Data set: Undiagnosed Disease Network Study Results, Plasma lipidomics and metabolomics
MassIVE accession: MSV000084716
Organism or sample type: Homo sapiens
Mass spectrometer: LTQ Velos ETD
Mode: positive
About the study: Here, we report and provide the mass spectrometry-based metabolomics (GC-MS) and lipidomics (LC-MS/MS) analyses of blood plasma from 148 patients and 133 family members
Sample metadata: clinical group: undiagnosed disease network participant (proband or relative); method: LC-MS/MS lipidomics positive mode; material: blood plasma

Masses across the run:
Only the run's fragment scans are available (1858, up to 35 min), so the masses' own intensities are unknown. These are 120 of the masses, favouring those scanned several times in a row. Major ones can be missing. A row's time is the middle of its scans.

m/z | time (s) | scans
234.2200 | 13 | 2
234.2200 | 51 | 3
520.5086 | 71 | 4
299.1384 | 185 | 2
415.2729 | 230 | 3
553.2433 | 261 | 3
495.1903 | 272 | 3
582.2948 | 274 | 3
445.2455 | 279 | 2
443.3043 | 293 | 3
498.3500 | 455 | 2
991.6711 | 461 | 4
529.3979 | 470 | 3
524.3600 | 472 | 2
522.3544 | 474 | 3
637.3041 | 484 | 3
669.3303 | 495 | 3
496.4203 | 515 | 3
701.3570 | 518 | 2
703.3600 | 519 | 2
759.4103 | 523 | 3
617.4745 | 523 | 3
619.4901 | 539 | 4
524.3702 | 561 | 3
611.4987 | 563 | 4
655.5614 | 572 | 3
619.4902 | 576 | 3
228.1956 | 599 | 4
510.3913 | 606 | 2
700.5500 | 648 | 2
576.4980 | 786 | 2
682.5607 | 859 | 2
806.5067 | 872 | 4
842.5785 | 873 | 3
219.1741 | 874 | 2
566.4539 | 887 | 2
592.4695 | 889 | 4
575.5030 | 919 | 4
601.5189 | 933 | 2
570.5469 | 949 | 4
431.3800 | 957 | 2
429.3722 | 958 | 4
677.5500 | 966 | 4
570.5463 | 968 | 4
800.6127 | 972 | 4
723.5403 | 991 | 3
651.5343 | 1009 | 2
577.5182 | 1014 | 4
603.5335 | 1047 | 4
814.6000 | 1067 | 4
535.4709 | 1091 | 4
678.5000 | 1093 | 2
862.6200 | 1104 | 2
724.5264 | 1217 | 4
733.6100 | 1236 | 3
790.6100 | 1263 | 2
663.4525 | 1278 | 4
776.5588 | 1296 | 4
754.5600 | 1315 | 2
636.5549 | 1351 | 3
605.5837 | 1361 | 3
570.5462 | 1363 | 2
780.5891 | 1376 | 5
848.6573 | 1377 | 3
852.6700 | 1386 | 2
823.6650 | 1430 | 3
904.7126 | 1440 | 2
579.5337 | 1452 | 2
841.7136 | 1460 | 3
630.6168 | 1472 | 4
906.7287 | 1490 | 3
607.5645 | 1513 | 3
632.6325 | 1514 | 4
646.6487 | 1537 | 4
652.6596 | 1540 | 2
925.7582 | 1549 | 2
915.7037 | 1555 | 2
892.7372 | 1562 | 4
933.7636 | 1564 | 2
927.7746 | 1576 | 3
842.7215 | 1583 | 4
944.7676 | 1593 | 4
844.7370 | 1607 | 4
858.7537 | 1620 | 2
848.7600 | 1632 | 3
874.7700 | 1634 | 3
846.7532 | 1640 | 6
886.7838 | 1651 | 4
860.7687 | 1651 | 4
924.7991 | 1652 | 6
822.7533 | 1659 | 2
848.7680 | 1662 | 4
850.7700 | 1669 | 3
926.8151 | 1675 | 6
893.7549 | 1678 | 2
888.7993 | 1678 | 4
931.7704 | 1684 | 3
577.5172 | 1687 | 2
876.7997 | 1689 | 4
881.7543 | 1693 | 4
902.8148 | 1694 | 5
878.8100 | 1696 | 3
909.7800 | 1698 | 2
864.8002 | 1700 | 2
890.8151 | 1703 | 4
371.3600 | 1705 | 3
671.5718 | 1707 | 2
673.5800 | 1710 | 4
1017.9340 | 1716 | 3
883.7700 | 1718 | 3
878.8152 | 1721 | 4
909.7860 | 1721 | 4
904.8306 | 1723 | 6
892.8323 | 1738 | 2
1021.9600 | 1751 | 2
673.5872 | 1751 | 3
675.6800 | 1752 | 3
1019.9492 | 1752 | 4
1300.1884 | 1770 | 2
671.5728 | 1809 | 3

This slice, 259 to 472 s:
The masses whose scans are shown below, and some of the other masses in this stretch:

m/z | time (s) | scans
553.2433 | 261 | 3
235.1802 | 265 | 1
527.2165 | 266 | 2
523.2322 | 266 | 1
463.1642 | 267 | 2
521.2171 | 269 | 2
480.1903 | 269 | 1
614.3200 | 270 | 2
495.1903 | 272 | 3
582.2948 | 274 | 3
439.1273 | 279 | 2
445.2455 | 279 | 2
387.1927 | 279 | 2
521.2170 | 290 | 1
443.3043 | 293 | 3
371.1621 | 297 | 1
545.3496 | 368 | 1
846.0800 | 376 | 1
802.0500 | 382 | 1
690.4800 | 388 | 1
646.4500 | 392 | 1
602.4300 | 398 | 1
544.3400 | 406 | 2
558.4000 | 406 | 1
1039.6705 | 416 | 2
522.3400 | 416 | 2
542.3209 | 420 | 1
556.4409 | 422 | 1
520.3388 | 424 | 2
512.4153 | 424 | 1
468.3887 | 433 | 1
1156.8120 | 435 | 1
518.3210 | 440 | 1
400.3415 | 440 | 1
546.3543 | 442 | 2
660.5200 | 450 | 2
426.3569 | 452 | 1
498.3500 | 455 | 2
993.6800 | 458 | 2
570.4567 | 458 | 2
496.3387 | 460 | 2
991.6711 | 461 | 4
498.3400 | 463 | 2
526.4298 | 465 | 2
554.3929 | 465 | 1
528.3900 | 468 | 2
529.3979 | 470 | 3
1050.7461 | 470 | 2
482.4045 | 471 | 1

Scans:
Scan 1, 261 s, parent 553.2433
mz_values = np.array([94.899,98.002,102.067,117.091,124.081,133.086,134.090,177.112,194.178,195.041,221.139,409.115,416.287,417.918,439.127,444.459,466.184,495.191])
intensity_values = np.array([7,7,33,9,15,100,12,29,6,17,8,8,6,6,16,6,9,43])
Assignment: Fragments with one fitting formula: 133.086 C6H13O3+, 117.091 C6H13O2+.

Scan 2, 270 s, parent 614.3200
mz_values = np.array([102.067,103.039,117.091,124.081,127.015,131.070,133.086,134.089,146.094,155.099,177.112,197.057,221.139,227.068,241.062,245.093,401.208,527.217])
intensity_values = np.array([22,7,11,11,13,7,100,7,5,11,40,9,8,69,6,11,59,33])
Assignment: Fragments with one fitting formula: 133.086 C6H13O3+, 131.070 C6H11O3+, 117.091 C6H13O2+, 103.039 C4H7O3+.

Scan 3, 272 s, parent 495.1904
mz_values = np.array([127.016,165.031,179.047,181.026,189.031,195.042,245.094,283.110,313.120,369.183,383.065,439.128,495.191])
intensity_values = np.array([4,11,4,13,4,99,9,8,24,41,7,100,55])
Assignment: Mass differences fit C4H8 to 439.128. Tentative formulas, best first: C21H37O9P2+ 0.79. Top candidate: [M+H]+ of C21H36O9P2. If C21H37O9P2+: peaks explained: 439.128 C17H29O9P2+, 383.065 C13H21O9P2+, 369.183 C19H30O5P+, 313.120 C15H22O5P+, 283.110 C14H20O4P+, 245.094 C11H18O4P+, 195.042 C6H12O5P+, 189.031 C7H10O4P+, 181.026 C5H10O5P+, 179.047 C6H12O4P+, 165.031 C5H10O4P+, 127.016 C2H8O4P+.

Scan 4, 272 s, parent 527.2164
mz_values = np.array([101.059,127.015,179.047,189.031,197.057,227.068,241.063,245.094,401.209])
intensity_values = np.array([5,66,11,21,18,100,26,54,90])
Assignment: Ion C22H41O10P2+, likely [M+H]+ of C22H40O10P2; structure open.
Possible structures for C22H40O10P2 [M+H]+ (probability): COP(=O)(OC)OCC(CO)(CO)COP(=O)(OC)Oc1ccc(C(C)(C)C)cc1C(C)(C)C (in silico) 0.14; something else 0.86
Peak assignments: 101.059 = C5H9O2+; 127.015 = C2H8O4P+; 179.047 = C6H12O4P+; 189.031 = C7H10O4P+; 197.057 = C6H14O5P+; 227.068 = C7H16O6P+; 241.063 = C11H14O4P+; 245.094 = C11H18O4P+; 401.209 = C20H34O6P+ (loss of C2H7O4P)

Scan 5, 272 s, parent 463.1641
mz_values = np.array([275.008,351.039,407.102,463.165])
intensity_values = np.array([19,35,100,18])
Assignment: Mass differences fit C4H8 to 407.102. Tentative formulas, best first: C20H33O8P2+ 0.33.

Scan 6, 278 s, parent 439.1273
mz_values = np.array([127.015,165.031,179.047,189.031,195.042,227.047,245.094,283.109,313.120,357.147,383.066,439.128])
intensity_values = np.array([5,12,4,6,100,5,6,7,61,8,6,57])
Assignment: Tentative formulas, best first: C17H29O9P2+ 0.56; C22H25NaO6P+ 0.29. Top candidate: [M+H]+ of C17H28O9P2. If C17H29O9P2+: fragment formulas: 383.066 C13H21O9P2+, 357.147 C17H26O6P+, 313.120 C15H22O5P+, 283.109 C14H20O4P+, 245.094 C11H18O4P+, 227.047 C10H12O4P+, 195.042 C6H12O5P+, 189.031 C7H10O4P+, 179.047 C6H12O4P+, 165.031 C5H10O4P+, 127.015 C2H8O4P+.

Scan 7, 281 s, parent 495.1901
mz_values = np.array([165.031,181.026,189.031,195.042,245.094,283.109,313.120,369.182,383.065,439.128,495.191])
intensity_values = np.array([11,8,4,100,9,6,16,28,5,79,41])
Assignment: Mass differences fit C4H8 to 439.128. Tentative formulas, best first: C21H37O9P2+ 0.85. Top candidate: [M+H]+ of C21H36O9P2. If C21H37O9P2+: peaks explained: 439.128 C17H29O9P2+, 383.065 C13H21O9P2+, 369.182 C19H30O5P+, 313.120 C15H22O5P+, 283.109 C14H20O4P+, 245.094 C11H18O4P+, 195.042 C6H12O5P+, 189.031 C7H10O4P+, 181.026 C5H10O5P+, 165.031 C5H10O4P+.

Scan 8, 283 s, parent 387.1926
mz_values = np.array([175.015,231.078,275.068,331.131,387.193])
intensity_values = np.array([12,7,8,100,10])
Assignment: Mass differences fit C4H8 to 331.131. Tentative formulas, best first: C19H32O6P+ 0.52. If C19H32O6P+: assigned product ions: 331.131 C15H24O6P+, 275.068 C11H16O6P+, 231.078 C10H16O4P+, 175.015 C6H8O4P+.

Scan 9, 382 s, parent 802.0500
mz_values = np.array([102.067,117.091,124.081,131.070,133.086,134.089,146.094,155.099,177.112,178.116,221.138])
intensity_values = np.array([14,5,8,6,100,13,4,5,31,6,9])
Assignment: Fragments with one fitting formula: 133.086 C6H13O3+, 131.070 C6H11O3+.

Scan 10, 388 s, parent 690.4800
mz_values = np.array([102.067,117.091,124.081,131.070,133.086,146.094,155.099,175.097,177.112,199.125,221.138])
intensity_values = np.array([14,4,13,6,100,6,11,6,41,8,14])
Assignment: Fragments with one fitting formula: 133.086 C6H13O3+, 131.070 C6H11O3+.

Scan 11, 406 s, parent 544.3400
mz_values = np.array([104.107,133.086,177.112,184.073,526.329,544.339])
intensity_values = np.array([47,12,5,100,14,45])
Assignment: [M+H]+ of LPC 20:4, C28H50NO7P (rule-based lipid annotation).
Peak assignments: 104.107 = C5H14NO+; 184.073 = C5H15NO4P+; 526.329 = C28H49NO6P+ (loss of H2O); 544.339 = C28H51NO7P+ precursor

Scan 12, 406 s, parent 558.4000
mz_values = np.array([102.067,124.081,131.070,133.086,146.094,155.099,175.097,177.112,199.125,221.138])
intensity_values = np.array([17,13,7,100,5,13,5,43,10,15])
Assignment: Fragments with one fitting formula: 133.086 C6H13O3+, 131.070 C6H11O3+. Tentative formulas, best first: C30H56NO8+ 0.13.

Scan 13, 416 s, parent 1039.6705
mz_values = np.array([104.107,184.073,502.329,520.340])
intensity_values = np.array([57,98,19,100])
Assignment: Best ion formula, uncertain: C52H101N2O14P2+.
Peak assignments: 104.107 = C5H14NO+; 184.073 = C5H15NO4P+; 502.329 = C26H49NO6P+

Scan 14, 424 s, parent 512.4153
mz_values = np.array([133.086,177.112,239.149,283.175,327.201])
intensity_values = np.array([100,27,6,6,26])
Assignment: Ion C26H58NO8+, likely [M+NH4]+ of C26H54O8; structure open. Class: Organooxygen compounds.
Possible structures for C26H54O8 [M+NH4]+ (probability): Dodecylheptaglycol, CCCCCCCCCCCCOCCOCCOCCOCCOCCOCCOCCO 0.38; CCCCCCCCCCC(C)OCCOCCOCCOCCOCCOCCOCCO (in silico) 0.04; CCCCCCCC(CCCC)OCCOCCOCCOCCOCCOCCOCCO 0.04; something else 0.54
Peak assignments: 133.086 = C6H13O3+; 177.112 = C8H17O4+; 239.149 = C10H23O6+; 283.175 = C12H27O7+; 327.201 = C14H31O8+ (loss of C12H27N)

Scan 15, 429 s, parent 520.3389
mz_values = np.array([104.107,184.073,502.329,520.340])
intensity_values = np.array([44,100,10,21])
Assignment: [M+H]+ of LPC 18:2, C26H50NO7P (rule-based lipid annotation).
Peak assignments: 104.107 = C5H14NO+; 184.073 = C5H15NO4P+; 502.329 = C26H49NO6P+ (loss of H2O); 520.340 = C26H51NO7P+ precursor

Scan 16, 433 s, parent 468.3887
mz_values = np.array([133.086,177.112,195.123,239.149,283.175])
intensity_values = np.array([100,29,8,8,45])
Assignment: Ion C24H54NO7+, likely [M+NH4]+ of C24H50O7; structure open. Class: Organooxygen compounds.
Peak assignments: 195.123 = C8H19O5+; 239.149 = C10H23O6+; 283.175 = C12H27O7+ (loss of C12H27N)

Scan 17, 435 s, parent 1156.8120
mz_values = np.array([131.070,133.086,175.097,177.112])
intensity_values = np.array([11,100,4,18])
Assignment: Fragments with one fitting formula: 133.086 C6H13O3+, 131.070 C6H11O3+.

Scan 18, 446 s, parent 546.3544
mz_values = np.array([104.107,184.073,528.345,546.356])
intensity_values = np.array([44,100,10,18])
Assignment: Lipid: LPC 20:3 (C28H52NO7P, [M+H]+).
Peak assignments: 104.107 = C5H14NO+; 184.073 = C5H15NO4P+; 528.345 = C28H51NO6P+ (loss of H2O); 546.356 = C28H53NO7P+ precursor

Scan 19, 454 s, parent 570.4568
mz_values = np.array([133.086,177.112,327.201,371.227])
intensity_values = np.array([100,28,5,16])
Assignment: Ion C29H64NO9+, likely [M+NH4]+ of C29H60O9; structure open. Class: Organooxygen compounds.
Possible structures for C29H60O9 [M+NH4]+ (probability): CCCCCCCCCCCC(C)OCCOCCOCCOCCOCCOCCOCCOCCO 0.27; CCCCCCCCCCCCCOCCOCCOCCOCCOCCOCCOCCOCCO 0.18; something else 0.55
Peak assignments: 133.086 = C6H13O3+; 177.112 = C8H17O4+; 327.201 = C14H31O8+; 371.227 = C16H35O9+ (loss of C13H29N)

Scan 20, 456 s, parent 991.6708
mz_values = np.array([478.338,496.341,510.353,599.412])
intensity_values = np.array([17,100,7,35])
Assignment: Ion formula C48H101N2O14P2+; adduct and structure open. A better scan would help confirm this.
Peak assignments: 478.338 = C24H48NO8+; 599.412 = C28H59N2O11+

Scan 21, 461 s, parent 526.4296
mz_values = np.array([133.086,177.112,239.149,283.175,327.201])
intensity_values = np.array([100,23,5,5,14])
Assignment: Ion C27H60NO8+, likely [M+NH4]+ of C27H56O8; structure open. Class: Organooxygen compounds.
Possible structures for C27H56O8 [M+NH4]+ (probability): CCCCCCCCCCCCCOCCOCCOCCOCCOCCOCCOCCO 0.17; CCCCCCCCCCCC(C)OCCOCCOCCOCCOCCOCCOCCO (in silico) 0.09; something else 0.74
Peak assignments: 239.149 = C10H23O6+; 283.175 = C12H27O7+; 327.201 = C14H31O8+ (loss of C13H29N)

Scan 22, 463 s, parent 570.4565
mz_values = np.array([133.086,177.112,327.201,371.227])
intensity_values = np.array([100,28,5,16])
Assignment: Ion C29H64NO9+, likely [M+NH4]+ of C29H60O9; structure open. Class: Organooxygen compounds.
Possible structures for C29H60O9 [M+NH4]+ (probability): CCCCCCCCCCCC(C)OCCOCCOCCOCCOCCOCCOCCOCCO 0.27; CCCCCCCCCCCCCOCCOCCOCCOCCOCCOCCOCCOCCO 0.18; something else 0.55
Peak assignments: 133.086 = C6H13O3+; 177.112 = C8H17O4+; 327.201 = C14H31O8+; 371.227 = C16H35O9+ (loss of C13H29N)

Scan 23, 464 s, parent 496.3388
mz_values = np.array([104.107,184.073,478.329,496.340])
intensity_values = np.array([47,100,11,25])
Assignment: [M+H]+ of LPC 16:0, C24H50NO7P (rule-based lipid annotation).
Peak assignments: 104.107 = C5H14NO+; 184.073 = C5H15NO4P+; 478.329 = C24H49NO6P+ (loss of H2O); 496.340 = C24H51NO7P+ precursor

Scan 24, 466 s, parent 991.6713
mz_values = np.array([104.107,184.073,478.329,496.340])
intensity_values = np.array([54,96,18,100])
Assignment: Comes out with scan 23, and together they fit one molecule, C24H50NO7P, as [M+H]+ there and [2M+H]+ here. So this ion is probably C48H101N2O14P2+.
Peak assignments: 104.107 = C5H14NO+; 184.073 = C5H15NO4P+; 478.329 = C24H49NO6P+; 496.340 = C24H51NO7P+

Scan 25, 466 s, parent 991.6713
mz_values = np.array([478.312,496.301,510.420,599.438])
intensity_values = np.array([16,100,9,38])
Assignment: Appears at about the same time as scan 23, and the two masses fit one molecule, C24H50NO7P, as [M+H]+ there and [2M+H]+ here. That would make the ion C48H101N2O14P2+.

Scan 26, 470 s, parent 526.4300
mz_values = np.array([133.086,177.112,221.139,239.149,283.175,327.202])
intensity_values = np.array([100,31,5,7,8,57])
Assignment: Ion C27H60NO8+, likely [M+NH4]+ of C27H56O8; structure open. Class: Organooxygen compounds.
Possible structures for C27H56O8 [M+NH4]+ (probability): CCCCCCCCCCCCCOCCOCCOCCOCCOCCOCCOCCO 0.17; CCCCCCCCCCCC(C)OCCOCCOCCOCCOCCOCCOCCO (in silico) 0.09; something else 0.74
Peak assignments: 239.149 = C10H23O6+; 283.175 = C12H27O7+; 327.202 = C14H31O8+ (loss of C13H29N)

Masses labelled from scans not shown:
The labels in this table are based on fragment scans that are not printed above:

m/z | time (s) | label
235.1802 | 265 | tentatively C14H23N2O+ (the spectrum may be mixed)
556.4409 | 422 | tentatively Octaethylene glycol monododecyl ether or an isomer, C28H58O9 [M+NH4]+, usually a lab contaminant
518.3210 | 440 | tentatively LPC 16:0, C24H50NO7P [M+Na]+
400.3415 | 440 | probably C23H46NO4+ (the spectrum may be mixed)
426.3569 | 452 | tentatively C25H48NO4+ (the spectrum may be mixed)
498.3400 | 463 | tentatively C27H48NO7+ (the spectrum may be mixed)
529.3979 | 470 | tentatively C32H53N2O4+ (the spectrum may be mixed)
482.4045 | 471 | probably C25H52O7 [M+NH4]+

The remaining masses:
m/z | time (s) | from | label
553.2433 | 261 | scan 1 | unknown
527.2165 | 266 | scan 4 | probably C22H40O10P2 [M+H]+
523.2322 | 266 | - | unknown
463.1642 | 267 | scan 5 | unknown
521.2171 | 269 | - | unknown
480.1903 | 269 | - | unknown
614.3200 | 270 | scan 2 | unknown
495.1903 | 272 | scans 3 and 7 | unknown
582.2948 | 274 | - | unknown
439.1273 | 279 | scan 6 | unknown
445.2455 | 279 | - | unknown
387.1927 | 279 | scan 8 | unknown
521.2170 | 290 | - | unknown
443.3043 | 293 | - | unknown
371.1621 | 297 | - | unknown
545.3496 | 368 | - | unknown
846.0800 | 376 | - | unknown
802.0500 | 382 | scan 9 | unknown
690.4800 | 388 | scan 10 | unknown
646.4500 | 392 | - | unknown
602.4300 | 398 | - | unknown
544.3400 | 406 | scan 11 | LPC 20:4, C28H50NO7P [M+H]+
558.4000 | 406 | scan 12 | unknown
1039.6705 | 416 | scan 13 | tentatively C52H101N2O14P2+
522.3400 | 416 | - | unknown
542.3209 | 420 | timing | probably [M+Na]+ of the molecule that gives 520.3388 (LPC 18:2)
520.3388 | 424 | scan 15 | LPC 18:2, C26H50NO7P [M+H]+
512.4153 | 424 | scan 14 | probably C26H54O8 [M+NH4]+
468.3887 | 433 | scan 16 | probably C24H50O7 [M+NH4]+
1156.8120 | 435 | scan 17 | unknown
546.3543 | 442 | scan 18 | LPC 20:3, C28H52NO7P [M+H]+
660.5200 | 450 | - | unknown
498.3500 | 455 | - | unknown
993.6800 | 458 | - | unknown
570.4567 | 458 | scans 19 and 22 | probably C29H60O9 [M+NH4]+
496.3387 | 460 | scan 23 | LPC 16:0, C24H50NO7P [M+H]+
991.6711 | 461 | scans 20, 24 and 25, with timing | probably [2M+H]+ of the molecule that gives 496.3387 (LPC 16:0)
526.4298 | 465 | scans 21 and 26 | probably C27H56O8 [M+NH4]+
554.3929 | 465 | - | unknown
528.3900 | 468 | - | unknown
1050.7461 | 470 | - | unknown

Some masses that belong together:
- At 424 s, 2 masses probably come from one molecule, LPC 18:2 (C26H50NO7P): 520.3388 [M+H]+ and 542.3209 [M+Na]+.
- At 460 s, 2 masses probably come from one molecule, LPC 16:0 (C24H50NO7P): 496.3387 [M+H]+ and 991.6711 [2M+H]+.